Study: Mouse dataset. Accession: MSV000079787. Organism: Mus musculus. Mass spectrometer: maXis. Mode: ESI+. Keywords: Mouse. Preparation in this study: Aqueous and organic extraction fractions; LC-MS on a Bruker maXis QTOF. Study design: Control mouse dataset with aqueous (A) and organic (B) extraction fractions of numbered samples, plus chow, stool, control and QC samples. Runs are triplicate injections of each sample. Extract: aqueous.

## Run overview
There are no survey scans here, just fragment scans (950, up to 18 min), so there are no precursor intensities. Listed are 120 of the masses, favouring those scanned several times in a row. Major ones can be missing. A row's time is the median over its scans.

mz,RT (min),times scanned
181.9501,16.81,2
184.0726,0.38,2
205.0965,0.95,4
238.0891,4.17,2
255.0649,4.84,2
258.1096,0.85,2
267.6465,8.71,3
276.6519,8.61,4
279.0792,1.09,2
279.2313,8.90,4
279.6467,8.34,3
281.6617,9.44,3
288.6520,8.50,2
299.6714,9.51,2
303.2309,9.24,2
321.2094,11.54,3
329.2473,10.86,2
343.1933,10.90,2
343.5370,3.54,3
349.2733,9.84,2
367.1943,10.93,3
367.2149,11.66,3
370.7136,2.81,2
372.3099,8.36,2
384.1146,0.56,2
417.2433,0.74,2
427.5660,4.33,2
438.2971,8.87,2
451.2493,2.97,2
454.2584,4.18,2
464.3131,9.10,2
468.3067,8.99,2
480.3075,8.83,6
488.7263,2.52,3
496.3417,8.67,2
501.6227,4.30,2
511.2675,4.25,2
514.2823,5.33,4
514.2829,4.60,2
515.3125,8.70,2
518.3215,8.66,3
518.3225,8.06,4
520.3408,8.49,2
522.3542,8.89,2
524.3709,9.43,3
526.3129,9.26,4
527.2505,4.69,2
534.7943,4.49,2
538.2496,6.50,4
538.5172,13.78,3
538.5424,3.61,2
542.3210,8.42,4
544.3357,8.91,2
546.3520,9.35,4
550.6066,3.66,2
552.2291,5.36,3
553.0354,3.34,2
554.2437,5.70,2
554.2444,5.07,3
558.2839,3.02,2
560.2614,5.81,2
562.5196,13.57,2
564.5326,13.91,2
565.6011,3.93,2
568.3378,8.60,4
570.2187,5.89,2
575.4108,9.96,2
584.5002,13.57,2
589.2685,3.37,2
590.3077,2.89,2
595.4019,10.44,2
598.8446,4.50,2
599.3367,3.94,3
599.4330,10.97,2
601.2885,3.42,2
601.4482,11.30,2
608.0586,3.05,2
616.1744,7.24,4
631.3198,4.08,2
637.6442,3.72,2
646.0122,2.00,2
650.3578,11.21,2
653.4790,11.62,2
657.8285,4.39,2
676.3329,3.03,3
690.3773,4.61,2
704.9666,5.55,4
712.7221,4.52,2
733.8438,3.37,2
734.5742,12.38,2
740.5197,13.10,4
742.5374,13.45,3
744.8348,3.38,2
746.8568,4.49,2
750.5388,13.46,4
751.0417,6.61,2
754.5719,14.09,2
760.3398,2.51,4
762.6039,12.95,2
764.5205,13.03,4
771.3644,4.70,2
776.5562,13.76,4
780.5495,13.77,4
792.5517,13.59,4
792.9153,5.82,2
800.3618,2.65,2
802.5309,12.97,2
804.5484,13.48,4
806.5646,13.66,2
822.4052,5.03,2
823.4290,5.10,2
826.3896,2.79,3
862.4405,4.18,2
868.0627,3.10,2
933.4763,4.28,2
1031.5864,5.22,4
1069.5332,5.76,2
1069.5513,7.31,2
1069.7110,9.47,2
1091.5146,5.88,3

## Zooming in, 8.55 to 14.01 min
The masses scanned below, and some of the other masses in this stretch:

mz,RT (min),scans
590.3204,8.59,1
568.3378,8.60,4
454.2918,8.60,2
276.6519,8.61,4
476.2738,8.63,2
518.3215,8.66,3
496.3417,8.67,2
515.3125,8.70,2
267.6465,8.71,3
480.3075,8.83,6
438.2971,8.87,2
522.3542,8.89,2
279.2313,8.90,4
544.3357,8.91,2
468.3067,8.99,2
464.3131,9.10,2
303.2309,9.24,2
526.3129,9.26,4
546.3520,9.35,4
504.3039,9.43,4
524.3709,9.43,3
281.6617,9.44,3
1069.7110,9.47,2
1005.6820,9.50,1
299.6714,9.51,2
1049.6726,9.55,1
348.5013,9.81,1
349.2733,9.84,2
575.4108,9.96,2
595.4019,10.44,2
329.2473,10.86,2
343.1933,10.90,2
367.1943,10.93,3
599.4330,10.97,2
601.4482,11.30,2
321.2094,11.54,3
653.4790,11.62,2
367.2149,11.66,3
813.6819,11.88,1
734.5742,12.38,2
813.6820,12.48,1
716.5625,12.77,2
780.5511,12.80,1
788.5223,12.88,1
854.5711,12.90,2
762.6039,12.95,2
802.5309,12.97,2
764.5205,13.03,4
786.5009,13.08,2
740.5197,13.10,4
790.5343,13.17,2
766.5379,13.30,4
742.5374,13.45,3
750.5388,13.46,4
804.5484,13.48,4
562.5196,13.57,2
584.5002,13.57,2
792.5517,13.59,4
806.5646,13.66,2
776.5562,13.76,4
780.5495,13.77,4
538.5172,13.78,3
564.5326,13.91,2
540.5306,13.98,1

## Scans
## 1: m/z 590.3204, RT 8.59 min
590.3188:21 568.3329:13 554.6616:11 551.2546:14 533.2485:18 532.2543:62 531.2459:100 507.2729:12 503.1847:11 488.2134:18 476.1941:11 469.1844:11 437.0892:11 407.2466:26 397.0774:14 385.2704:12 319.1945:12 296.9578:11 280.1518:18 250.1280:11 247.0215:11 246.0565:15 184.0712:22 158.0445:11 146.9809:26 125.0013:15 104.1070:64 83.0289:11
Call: Tentatively the lipid LPC 22:6 (C30H50NO7P, [M+Na]+).
Annotated peaks: 590.3188 precursor | 531.2459 C27H41NaO7P+ | 488.2134 C24H36NNaO6P+ | 158.0445 C6H8NO4+ | 146.9809 C2H5NaO4P+ | 104.1070 C5H14NO+

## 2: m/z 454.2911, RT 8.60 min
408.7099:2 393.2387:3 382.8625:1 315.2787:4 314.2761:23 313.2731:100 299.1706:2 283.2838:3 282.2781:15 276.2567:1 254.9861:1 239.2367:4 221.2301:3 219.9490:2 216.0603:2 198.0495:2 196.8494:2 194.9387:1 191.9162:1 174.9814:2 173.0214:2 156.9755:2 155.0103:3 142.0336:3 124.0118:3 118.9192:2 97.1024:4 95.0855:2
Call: lysophosphatidylethanolamine; LPE 16:0; C21H44NO7P; [M+H]+.
Annotated peaks: 313.2731 C19H37O3+ | 282.2781 C18H36NO+

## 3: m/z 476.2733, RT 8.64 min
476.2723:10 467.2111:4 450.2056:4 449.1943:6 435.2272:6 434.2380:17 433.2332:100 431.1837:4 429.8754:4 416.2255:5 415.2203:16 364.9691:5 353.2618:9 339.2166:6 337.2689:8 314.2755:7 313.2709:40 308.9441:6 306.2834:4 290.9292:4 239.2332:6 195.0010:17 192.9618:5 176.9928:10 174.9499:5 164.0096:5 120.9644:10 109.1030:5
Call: Appears at about the same time as scan 2, and the two masses fit one molecule, C21H44NO7P, as [M+H]+ there and [M+Na]+ here. Level 3: C21H44NO7P | [M+Na]+ | LPE 16:0 or isomer.
Annotated peaks: 476.2723 precursor | 433.2332 C19H39NaO7P+ | 415.2203 C19H37NaO6P+ | 353.2618 C19H38NaO4+ | 313.2709 C19H37O3+ | 195.0010 C3H9NaO6P+

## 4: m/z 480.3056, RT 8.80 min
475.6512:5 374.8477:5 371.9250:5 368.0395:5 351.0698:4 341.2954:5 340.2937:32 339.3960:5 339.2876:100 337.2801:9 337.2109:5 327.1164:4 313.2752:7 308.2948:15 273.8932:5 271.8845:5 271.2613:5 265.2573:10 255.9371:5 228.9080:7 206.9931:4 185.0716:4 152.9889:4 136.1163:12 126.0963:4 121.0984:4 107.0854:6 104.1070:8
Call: Lipid: LPE 18:1 (C23H46NO7P, [M+H]+).
Annotated peaks: 339.2876 C21H39O3+ | 337.2109 C16H34O5P+ | 308.2948 C20H38NO+ | 271.2613 C17H35O2+ | 107.0854 C8H11+

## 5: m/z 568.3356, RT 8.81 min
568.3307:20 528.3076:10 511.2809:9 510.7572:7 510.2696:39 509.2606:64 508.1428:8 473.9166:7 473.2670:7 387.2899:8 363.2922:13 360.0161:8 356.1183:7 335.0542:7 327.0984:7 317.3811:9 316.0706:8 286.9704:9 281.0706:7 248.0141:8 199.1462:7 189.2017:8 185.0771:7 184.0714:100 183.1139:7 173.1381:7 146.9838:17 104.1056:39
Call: This mass peaks at the same time as that of scan 1, and together they fit one molecule, C30H50NO7P, as [M+Na]+ there and [M+H]+ here. From this scan alone: The ion is C28H52NNaO7P+. Class: Glycerophospholipids. Another ion of the same compound would help confirm this.
Annotated peaks: 568.3307 precursor | 511.2809 C25H45NaO7P+ | 509.2606 C25H43NaO7P+ | 356.1183 C14H24NNaO6P+ | 327.0984 C13H21NaO6P+ | 146.9838 C4H4O4P+ | 104.1056 C5H14NO+

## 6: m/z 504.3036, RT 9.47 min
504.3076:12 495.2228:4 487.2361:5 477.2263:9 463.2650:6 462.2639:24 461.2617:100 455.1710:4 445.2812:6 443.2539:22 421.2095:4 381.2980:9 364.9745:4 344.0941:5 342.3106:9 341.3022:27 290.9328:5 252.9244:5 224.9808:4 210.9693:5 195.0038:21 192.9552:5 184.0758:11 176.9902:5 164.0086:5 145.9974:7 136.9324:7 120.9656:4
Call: Tentative: LPE 18:0 (C23H48NO7P, [M+Na]+). (lysophosphatidylethanolamine).
Annotated peaks: 504.3076 precursor | 461.2617 C21H43NaO7P+ | 443.2539 C21H41NaO6P+ | 381.2980 C21H42NaO4+ | 341.3022 C21H41O3+ | 145.9974 C2H6NNaO3P+

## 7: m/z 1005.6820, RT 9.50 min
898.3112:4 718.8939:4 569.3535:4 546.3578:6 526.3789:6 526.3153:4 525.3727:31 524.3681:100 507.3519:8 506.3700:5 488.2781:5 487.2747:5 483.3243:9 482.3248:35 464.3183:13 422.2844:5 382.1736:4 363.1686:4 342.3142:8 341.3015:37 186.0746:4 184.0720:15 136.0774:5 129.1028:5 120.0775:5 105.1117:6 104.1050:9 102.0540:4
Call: Fragments with one fitting formula: 105.1117 C3H13N4+, 104.1050 C5H14NO+.

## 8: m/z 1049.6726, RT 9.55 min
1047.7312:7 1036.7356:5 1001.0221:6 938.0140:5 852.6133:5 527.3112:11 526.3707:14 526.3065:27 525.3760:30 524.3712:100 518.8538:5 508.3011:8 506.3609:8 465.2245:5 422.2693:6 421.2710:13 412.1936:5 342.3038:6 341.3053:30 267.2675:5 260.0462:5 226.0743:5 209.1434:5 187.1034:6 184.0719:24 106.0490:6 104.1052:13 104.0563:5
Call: Fragments with one fitting formula: 106.0490 C3H8NO3+, 104.1052 C5H14NO+.

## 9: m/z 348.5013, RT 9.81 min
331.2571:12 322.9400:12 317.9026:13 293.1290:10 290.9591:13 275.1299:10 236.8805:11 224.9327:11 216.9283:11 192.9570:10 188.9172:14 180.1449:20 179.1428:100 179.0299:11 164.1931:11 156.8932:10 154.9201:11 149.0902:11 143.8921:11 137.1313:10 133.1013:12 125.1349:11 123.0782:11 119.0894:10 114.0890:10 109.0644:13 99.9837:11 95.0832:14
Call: Fragments with one fitting formula: 133.1013 C10H13+.

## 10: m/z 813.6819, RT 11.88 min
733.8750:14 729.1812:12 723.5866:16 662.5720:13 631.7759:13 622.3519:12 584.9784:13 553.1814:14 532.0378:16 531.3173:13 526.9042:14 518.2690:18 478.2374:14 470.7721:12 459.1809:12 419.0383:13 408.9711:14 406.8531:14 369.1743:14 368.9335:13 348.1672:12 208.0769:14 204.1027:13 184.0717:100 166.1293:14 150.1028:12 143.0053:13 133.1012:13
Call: SM 42:2;O2, C47H93N2O6P, [M+H]+; sphingomyelin by its class-specific fragments.
Annotated peaks: 208.0769 C14H10NO+ | 204.1027 C12H14NO2+ | 184.0717 C5H15NO4P+ | 133.1012 C10H13+

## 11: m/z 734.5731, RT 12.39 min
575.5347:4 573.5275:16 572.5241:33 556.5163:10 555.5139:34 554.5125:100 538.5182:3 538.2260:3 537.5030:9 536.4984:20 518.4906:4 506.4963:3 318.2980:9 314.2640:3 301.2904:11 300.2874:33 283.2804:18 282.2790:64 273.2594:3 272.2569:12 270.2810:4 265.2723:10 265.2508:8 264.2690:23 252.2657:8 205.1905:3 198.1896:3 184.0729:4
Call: C40H80NO10+; most likely C40H79NO10 as [M+H]+. No structure assigned. Class: Sphingolipids.
Annotated peaks: 572.5241 C34H70NO5+ | 554.5125 C34H68NO4+ | 536.4984 C34H66NO3+ | 318.2980 C18H40NO3+ | 300.2874 C18H38NO2+ | 282.2790 C18H36NO+ | 272.2569 C16H34NO2+ | 270.2810 C17H36NO+ | 265.2508 C18H33O+ | 264.2690 C18H34N+ | 252.2657 C17H34N+

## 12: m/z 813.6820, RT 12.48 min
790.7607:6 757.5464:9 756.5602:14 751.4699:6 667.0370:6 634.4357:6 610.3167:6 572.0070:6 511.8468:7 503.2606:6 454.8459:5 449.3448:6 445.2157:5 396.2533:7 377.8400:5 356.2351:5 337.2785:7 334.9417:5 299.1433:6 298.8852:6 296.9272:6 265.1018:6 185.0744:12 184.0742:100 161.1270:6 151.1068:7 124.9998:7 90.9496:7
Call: Level 3: SM 42:2;O2 | C47H93N2O6P | [M+H]+. Sum composition; the individual chains are not resolved.
Annotated peaks: 449.3448 C23H50N2O4P+ | 161.1270 C7H17N2O2+ | 151.1068 C5H15N2O3+ | 124.9998 C2H6O4P+

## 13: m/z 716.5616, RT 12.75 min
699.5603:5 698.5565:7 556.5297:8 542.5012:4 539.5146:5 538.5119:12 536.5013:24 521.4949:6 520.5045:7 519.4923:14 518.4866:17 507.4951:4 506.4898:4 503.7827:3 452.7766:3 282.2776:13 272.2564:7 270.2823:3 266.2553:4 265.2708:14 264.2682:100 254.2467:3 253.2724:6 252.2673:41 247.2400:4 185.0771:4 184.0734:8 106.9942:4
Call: Level 3: C40H77NO9 | [M+H]+ | HexCer 34:1;O3 or isomer. Compound class: hexosylceramide.
Annotated peaks: 698.5565 C40H76NO8+ | 536.5013 C34H66NO3+ | 520.5045 C34H66NO2+ | 518.4866 C34H64NO2+ | 506.4898 C33H64NO2+ | 282.2776 C18H36NO+ | 272.2564 C16H34NO2+ | 264.2682 C18H34N+ | 252.2673 C17H34N+

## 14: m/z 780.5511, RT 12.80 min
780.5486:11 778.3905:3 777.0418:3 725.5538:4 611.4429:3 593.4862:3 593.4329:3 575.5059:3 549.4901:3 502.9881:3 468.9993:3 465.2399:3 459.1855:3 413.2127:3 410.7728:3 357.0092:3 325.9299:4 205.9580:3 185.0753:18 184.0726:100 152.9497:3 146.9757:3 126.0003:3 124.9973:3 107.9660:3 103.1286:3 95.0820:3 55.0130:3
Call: Lipid: PC 36:5 (C44H78NO8P, [M+H]+).
Annotated peaks: 780.5486 precursor | 184.0726 C5H15NO4P+

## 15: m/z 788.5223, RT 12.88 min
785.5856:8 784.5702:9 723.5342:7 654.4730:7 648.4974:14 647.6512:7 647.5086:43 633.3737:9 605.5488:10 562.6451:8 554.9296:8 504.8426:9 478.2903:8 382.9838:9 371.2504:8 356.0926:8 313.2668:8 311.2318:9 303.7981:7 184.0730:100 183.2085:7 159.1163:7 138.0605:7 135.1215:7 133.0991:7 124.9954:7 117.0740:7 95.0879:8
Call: Best ion formula, uncertain: C45H75NO8P+. Class: Glycerophospholipids.
Annotated peaks: 311.2318 C15H36O4P+ | 184.0730 C5H15NO4P+ | 183.2085 C13H27+ | 159.1163 C12H15+ | 133.0991 C10H13+

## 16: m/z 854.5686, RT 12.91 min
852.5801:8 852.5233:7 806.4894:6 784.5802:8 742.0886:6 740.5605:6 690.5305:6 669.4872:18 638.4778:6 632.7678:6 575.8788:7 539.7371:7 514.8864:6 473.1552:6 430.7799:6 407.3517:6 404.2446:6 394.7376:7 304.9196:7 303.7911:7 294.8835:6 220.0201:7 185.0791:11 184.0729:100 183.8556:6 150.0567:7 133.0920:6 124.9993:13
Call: Fragments are those of a phosphatidylcholine. Mass fits PC 42:10, C50H80NO8P, as [M+H]+.
Annotated peaks: 407.3517 C26H47O3+ | 220.0201 C3H11NO8P+ | 184.0729 C5H15NO4P+ | 124.9993 C2H6O4P+

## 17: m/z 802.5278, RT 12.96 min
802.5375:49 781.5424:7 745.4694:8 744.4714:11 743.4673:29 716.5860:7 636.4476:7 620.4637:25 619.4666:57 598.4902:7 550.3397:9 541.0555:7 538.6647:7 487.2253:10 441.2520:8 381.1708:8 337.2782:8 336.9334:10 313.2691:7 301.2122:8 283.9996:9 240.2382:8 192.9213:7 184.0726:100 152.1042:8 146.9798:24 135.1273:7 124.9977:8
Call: The ion is C44H78NNaO8P+. Class: Glycerophospholipids. This scan alone may not settle the call.
Annotated peaks: 802.5375 precursor | 743.4673 C41H69NaO8P+ | 152.1042 C7H15NNaO+

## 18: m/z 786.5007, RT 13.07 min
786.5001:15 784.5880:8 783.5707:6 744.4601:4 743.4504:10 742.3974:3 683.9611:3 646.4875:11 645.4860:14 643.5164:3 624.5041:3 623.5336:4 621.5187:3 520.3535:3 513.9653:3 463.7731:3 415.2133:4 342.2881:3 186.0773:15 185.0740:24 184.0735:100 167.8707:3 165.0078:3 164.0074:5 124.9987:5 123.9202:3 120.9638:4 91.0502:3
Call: Best ion formula, uncertain: C43H74NNaO8P+. Class: Glycerophospholipids.
Annotated peaks: 786.5001 precursor | 744.4601 C40H68NNaO8P+ | 164.0074 C2H8NNaO4P+

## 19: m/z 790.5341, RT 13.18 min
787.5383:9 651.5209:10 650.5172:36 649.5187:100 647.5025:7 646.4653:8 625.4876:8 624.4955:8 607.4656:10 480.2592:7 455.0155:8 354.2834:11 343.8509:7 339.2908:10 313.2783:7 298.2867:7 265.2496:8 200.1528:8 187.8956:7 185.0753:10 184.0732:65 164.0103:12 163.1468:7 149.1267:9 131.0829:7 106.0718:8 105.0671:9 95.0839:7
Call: The ion is C45H77NO8P+. Class: Glycerophospholipids.
Annotated peaks: 649.5187 C43H69O4+ | 265.2496 C18H33O+ | 164.0103 C4H7NO4P+ | 163.1468 C12H19+ | 95.0839 C7H11+

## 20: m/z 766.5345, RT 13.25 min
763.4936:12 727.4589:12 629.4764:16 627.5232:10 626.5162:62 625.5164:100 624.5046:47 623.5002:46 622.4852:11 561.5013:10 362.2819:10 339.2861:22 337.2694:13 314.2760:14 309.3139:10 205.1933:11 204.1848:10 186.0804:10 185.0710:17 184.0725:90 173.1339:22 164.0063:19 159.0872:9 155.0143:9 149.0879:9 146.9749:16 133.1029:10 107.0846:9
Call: The ion is C43H77NO8P+. Class: Glycerophospholipids.
Annotated peaks: 625.5164 C41H69O4+ | 624.5046 C37H71NO4P+ | 339.2861 C21H39O3+ | 337.2694 C21H37O3+ | 309.3139 C21H41O+ | 205.1933 C15H25+ | 184.0725 C5H15NO4P+ | 107.0846 C8H11+

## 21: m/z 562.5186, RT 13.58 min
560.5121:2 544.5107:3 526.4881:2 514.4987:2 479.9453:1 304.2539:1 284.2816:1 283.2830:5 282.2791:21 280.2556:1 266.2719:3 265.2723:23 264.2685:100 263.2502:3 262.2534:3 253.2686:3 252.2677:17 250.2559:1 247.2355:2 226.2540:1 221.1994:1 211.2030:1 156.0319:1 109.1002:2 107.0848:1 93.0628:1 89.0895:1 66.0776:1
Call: Level 3: Cer 18:1;O2/18:2 | C36H67NO3 | [M+H]+.
Annotated peaks: 282.2791 C18H36NO+ | 264.2685 C18H34N+ | 252.2677 C17H34N+

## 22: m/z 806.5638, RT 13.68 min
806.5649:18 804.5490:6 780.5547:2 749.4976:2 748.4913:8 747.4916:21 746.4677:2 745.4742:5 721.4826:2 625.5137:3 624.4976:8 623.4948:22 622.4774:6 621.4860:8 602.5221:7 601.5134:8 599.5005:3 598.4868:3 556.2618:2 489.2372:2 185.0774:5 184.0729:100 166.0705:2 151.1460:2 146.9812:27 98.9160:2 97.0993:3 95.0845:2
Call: C46H81NO8P+; most likely C46H80NO8P as [M+H]+. No structure assigned. Class: Glycerophospholipids.
Annotated peaks: 806.5649 precursor | 748.4913 C42H71NO8P+ | 747.4916 C43H72O8P+ | 184.0729 C5H15NO4P+

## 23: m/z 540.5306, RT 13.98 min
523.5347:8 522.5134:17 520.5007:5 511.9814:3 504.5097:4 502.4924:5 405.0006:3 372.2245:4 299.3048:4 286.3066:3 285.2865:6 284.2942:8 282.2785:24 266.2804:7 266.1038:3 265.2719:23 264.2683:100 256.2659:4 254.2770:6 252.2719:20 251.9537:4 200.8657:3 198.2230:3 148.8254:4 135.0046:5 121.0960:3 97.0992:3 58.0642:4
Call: Best ion formula, uncertain: C34H70NO3+.
Annotated peaks: 504.5097 C34H66NO+ | 284.2942 C18H38NO+ | 282.2785 C18H36NO+ | 266.2804 C18H36N+ | 264.2683 C18H34N+

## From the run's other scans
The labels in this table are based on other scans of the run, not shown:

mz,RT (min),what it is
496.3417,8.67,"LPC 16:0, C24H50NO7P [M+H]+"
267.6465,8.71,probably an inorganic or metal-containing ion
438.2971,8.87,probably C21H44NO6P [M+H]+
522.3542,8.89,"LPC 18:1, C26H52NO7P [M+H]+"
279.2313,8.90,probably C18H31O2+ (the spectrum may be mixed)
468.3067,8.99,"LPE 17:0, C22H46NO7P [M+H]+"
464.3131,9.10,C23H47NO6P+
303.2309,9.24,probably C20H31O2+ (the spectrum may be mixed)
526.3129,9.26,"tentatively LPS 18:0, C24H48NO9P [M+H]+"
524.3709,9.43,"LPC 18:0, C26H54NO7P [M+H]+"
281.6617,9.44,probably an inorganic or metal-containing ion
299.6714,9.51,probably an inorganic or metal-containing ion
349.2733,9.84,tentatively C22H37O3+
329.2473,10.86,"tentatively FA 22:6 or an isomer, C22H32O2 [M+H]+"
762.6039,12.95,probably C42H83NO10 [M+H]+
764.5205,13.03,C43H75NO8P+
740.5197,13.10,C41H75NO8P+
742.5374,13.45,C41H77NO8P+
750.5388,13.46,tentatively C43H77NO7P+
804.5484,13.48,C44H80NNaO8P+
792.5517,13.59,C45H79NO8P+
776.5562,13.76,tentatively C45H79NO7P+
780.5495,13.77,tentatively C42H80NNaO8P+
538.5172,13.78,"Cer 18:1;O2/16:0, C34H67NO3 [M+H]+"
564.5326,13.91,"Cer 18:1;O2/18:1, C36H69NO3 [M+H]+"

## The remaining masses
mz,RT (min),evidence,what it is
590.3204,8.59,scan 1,"tentatively LPC 22:6, C30H50NO7P [M+Na]+"
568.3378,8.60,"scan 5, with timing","probably C28H52NNaO7P+, though it may just be [M+H]+ of the molecule that gives 590.3204 (tentatively LPC 22:6)"
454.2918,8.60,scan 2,"LPE 16:0, C21H44NO7P [M+H]+"
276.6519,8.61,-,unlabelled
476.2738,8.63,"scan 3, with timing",probably [M+Na]+ of the molecule that gives 454.2918 (LPE 16:0)
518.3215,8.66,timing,probably [M+Na]+ of the molecule that gives 496.3417 (LPC 16:0)
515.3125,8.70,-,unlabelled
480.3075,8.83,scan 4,"LPE 18:1, C23H46NO7P [M+H]+"
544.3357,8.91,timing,probably [M+Na]+ of the molecule that gives 522.3542 (LPC 18:1)
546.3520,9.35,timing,probably [M+Na]+ of the molecule that gives 524.3709 (LPC 18:0)
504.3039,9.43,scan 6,"tentatively LPE 18:0 or an isomer, C23H48NO7P [M+Na]+"
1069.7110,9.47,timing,probably [2M+Na]+ of the molecule that gives 524.3709 (LPC 18:0)
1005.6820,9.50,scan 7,unlabelled
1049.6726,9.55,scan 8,unlabelled
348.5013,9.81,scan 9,unlabelled
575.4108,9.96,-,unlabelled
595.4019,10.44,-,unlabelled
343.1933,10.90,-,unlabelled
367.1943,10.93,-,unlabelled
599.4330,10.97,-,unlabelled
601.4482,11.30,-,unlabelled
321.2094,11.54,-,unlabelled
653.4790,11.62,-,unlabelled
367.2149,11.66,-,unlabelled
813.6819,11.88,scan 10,"SM 42:2;O2, C47H93N2O6P [M+H]+"
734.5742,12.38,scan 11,probably C40H79NO10 [M+H]+
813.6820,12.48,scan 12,"SM 42:2;O2, C47H93N2O6P [M+H]+"
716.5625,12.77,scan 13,"tentatively HexCer 34:1;O3 or an isomer, C40H77NO9 [M+H]+"
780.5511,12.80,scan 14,"PC 36:5, C44H78NO8P [M+H]+"
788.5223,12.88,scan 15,tentatively C45H75NO8P+
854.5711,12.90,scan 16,"PC 42:10, C50H80NO8P [M+H]+"
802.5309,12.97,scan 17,probably C44H78NNaO8P+
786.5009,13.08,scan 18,tentatively C43H74NNaO8P+
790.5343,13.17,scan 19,C45H77NO8P+
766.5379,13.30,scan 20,C43H77NO8P+
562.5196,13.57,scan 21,"Cer 18:1;O2/18:2, C36H67NO3 [M+H]+"
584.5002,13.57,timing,probably [M+Na]+ of the molecule that gives 562.5196 (Cer 18:1;O2/18:2)
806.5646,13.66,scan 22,probably C46H80NO8P [M+H]+
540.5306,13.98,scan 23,tentatively C34H70NO3+

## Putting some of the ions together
- At 8.60 min, 2 masses probably come from one molecule, LPE 16:0 (C21H44NO7P): 454.2918 [M+H]+ and 476.2738 [M+Na]+.
- At 8.67 min, 2 masses probably come from one molecule, LPC 16:0 (C24H50NO7P): 496.3417 [M+H]+ and 518.3215 [M+Na]+.
- At 8.89 min, 2 masses probably come from one molecule, LPC 18:1 (C26H52NO7P): 522.3542 [M+H]+ and 544.3357 [M+Na]+.
- At 9.43 min, 3 masses probably come from one molecule, LPC 18:0 (C26H54NO7P): 524.3709 [M+H]+, 546.3520 [M+Na]+ and 1069.7110 [2M+Na]+.
- At 13.57 min, 2 masses probably come from one molecule, Cer 18:1;O2/18:2 (C36H67NO3): 562.5196 [M+H]+ and 584.5002 [M+Na]+.